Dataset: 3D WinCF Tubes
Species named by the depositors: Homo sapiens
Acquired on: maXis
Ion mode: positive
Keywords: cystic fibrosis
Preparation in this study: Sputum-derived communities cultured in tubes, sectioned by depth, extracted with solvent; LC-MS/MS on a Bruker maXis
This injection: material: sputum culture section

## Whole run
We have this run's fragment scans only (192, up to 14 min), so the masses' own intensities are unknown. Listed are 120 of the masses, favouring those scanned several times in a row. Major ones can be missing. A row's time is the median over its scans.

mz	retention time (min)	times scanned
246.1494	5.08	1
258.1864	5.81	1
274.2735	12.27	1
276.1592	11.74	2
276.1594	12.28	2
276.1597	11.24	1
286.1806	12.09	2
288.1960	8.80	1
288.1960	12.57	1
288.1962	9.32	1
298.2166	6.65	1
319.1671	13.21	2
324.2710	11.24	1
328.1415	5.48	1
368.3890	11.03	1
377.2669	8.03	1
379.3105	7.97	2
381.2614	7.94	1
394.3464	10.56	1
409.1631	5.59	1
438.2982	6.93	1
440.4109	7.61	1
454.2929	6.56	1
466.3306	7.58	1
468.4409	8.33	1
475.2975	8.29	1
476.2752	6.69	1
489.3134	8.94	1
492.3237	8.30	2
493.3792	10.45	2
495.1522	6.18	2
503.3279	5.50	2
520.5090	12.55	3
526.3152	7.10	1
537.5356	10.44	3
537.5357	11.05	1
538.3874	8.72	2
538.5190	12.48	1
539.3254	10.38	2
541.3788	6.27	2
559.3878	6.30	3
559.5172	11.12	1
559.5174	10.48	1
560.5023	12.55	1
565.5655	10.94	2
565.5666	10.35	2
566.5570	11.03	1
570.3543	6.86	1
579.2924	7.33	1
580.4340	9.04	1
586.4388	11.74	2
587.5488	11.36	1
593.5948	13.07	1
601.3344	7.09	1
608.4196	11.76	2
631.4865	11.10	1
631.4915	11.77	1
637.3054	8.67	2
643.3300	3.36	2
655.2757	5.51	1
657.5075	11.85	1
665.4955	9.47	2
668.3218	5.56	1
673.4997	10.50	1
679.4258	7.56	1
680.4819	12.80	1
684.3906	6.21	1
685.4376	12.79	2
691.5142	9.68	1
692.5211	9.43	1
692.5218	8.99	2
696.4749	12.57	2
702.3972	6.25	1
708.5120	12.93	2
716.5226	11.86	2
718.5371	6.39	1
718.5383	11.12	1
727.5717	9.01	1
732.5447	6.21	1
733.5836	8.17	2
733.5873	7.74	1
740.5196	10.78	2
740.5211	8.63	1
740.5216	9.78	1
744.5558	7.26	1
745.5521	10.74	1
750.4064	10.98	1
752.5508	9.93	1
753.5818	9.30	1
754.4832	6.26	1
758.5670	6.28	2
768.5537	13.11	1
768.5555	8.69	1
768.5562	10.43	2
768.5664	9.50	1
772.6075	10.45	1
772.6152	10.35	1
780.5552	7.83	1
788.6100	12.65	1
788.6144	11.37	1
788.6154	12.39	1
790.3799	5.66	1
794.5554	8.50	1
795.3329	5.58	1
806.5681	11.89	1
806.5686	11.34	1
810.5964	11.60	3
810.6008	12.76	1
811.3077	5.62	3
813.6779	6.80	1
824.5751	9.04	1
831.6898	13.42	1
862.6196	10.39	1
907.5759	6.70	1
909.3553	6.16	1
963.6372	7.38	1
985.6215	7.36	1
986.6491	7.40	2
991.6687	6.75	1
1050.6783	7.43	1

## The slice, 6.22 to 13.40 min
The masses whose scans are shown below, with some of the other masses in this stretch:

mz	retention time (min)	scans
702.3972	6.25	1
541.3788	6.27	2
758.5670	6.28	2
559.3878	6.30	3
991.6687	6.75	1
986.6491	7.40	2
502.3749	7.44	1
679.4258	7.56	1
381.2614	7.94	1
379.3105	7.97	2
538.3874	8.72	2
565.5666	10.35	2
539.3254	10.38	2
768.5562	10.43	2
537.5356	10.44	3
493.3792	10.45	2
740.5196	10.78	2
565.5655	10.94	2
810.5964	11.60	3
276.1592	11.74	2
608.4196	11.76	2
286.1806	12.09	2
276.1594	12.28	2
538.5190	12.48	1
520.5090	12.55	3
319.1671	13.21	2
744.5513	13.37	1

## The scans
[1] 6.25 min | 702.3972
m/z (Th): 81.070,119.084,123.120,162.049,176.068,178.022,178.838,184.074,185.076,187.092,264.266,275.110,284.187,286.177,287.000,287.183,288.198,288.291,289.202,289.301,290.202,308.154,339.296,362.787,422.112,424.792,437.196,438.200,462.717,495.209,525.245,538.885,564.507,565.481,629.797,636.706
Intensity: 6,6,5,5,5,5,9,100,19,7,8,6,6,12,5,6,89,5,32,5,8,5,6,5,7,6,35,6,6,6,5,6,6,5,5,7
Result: Fragments with one fitting formula: 81.070 C6H9+.

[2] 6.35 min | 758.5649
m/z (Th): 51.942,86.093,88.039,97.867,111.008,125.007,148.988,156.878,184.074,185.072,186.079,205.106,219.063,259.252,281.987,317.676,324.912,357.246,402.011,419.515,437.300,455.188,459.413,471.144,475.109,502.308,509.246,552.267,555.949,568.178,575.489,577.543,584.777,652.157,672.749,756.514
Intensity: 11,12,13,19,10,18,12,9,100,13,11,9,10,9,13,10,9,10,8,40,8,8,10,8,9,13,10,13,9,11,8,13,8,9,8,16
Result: Lipid: PC 34:2 (C42H80NO8P, [M+H]+).
Annotated peaks:
- 88.039 C3H6NO2+
- 111.008 C5H3O3+
- 205.106 C9H17O5+
- 437.300 C22H46O6P+

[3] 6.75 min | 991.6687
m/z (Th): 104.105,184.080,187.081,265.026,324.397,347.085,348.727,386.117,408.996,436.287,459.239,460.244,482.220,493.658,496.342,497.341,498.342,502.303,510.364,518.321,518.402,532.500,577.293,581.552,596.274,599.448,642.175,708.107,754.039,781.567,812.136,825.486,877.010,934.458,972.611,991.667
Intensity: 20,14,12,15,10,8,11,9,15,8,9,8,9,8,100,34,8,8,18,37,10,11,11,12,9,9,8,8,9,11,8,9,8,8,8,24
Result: Composition C48H101N2O14P2+; not identified further. A better scan would help confirm this.

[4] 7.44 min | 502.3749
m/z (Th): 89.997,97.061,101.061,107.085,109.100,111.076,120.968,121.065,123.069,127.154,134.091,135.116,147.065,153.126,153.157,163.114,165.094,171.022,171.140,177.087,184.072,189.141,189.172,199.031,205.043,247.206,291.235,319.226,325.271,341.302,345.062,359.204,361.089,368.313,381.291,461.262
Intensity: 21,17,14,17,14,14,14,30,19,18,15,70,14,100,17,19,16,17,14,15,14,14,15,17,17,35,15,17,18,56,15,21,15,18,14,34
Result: Ion formula probably C27H52NO7+.
Annotated peaks:
- 107.085 C8H11+
- 109.100 C8H13+
- 121.065 C8H9O+
- 135.116 C10H15+
- 147.065 C6H11O4+
- 153.126 C10H17O+
- 247.206 C17H27O+
- 325.271 C20H37O3+
- 341.302 C21H41O3+
- 359.204 C18H31O7+
- 368.313 C22H42NO3+

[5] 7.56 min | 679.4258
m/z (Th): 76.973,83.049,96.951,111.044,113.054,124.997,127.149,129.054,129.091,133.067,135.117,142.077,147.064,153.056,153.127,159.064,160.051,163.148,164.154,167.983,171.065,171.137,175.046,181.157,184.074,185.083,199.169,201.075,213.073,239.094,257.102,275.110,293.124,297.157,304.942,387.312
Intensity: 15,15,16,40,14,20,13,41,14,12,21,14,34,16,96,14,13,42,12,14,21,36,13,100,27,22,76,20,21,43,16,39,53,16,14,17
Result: Tentatively CCCCCCCCCC(CC(=O)OC(CCCCCCC)CC(=O)O)OC1OC(C)C(O)C(O)C1OC1OC(C)C(O)C(O)C1O or a related isomer (C34H62O13, [M+H]+).
Annotated peaks:
- 83.049 C5H7O+
- 111.044 C6H7O2+
- 127.149 C9H19+
- 129.054 C6H9O3+
- 129.091 C7H13O2+
- 135.117 C10H15+
- 147.064 C6H11O4+
- 153.127 C10H17O+
- 159.064 C7H11O4+
- 163.148 C12H19+
- 171.065 C8H11O4+
- 171.137 C10H19O2+
- 181.157 C12H21O+
- 199.169 C12H23O2+
- 201.075 C9H13O5+
- 257.102 C12H17O6+
- 275.110 C12H19O7+
- 293.124 C12H21O8+
- 387.312 C22H43O5+
Ranked candidates for C34H62O13 [M+H]+:
- CCCCCCCCCC(CC(=O)OC(CCCCCCC)CC(=O)O)OC1OC(C)C(O)C(O)C1OC1OC(C)C(O)C(O)C1O 17%
- CCCCCCCCCC(CC(=O)O)OC(=O)CC(CCCCCCC)OC1OC(C)C(O)C(O)C1OC1OC(C)C(O)C(O)C1O 14%
- other 69%

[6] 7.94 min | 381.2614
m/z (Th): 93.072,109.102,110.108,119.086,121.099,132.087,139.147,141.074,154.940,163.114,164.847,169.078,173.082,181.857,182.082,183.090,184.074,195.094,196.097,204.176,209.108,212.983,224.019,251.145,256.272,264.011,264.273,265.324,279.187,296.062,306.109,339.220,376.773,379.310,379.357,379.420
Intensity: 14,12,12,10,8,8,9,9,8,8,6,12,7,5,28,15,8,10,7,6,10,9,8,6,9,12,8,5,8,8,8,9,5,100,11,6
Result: Fragments with one fitting formula: 139.147 C10H19+, 119.086 C9H11+.

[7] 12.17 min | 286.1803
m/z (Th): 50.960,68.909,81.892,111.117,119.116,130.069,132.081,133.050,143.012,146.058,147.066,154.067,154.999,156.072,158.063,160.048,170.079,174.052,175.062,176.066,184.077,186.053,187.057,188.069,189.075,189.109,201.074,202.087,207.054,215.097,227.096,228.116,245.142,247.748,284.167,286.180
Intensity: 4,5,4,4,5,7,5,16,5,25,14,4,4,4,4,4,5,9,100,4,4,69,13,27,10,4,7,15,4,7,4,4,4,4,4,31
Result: Likely formula C18H23NO2 ([M+H]+, ion C18H24NO2+).
Annotated peaks:
- 111.117 C8H15+
- 132.081 C9H10N+
- 186.053 C11H8NO2+
- 188.069 C11H10NO2+
- 202.087 C12H12NO2+
- 286.180 precursor

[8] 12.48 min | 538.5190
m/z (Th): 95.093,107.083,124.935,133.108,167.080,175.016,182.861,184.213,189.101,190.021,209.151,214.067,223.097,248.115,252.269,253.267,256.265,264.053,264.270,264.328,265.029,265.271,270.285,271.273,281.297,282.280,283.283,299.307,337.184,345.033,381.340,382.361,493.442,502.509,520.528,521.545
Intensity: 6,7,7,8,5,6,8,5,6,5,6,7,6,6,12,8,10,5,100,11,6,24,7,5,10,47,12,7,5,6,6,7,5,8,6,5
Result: [M+H]+ of Cer 18:1;O2/16:0, C34H67NO3 (rule-based lipid annotation). Double-bond positions are not determined.
Annotated peaks:
- 209.151 C13H21O2+
- 252.269 C17H34N+
- 264.270 C18H34N+
- 282.280 C18H36NO+

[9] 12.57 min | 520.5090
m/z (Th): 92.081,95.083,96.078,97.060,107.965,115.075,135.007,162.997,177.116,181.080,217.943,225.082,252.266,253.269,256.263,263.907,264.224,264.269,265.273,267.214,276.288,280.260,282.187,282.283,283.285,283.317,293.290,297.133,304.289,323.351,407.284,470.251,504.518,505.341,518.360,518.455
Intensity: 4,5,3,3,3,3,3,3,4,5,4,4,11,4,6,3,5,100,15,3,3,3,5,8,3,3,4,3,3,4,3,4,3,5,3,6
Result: [M+H-H2O]+ of Cer 18:1;O2/16:0, C34H67NO3 (rule-based lipid annotation). Double-bond positions are not determined.
Annotated peaks:
- 252.266 C17H34N+
- 256.263 C16H34NO+
- 264.269 C18H34N+

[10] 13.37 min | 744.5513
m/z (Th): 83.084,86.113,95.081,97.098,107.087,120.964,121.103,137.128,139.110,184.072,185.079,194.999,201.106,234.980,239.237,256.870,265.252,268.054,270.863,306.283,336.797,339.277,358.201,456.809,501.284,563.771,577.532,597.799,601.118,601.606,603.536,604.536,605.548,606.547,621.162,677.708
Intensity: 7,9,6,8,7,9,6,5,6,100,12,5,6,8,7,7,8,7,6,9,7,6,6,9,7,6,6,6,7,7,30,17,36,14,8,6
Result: Composition C41H79NO8P+; not identified further.
Annotated peaks:
- 185.079 C9H13O4+
- 239.237 C16H31O+
- 265.252 C18H33O+
- 358.201 C21H28NO4+
- 577.532 C34H74O4P+
- 603.536 C39H71O4+
- 604.536 C35H75NO4P+
- 605.548 C39H73O4+

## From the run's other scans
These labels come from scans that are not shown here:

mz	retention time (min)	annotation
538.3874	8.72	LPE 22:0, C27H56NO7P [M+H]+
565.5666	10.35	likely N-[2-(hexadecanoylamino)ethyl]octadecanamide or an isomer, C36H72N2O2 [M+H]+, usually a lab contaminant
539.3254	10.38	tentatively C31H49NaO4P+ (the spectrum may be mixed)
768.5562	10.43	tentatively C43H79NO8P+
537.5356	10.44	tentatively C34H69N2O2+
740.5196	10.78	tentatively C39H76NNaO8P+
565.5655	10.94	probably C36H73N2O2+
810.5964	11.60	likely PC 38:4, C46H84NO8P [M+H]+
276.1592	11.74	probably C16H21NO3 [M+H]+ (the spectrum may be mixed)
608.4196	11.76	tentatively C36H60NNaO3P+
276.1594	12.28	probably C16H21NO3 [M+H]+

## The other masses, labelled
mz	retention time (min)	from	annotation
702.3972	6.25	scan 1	no label
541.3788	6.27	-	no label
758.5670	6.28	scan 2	PC 34:2, C42H80NO8P [M+H]+
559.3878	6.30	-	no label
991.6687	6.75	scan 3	probably C48H101N2O14P2+
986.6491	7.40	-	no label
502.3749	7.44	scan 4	tentatively C27H52NO7+
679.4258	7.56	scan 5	tentatively CCCCCCCCCC(CC(=O)OC(CCCCCCC)CC(=O)O)OC1OC(C)C(O)C(O)C1OC1OC(C)C(O)C(O)C1O or an isomer, C34H62O13 [M+H]+
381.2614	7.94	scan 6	no label
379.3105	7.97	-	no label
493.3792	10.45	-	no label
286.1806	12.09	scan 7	probably C18H23NO2 [M+H]+
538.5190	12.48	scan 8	Cer 18:1;O2/16:0, C34H67NO3 [M+H]+
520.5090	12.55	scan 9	Cer 18:1;O2/16:0, C34H67NO3 [M+H-H2O]+
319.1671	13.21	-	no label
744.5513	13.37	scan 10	C41H79NO8P+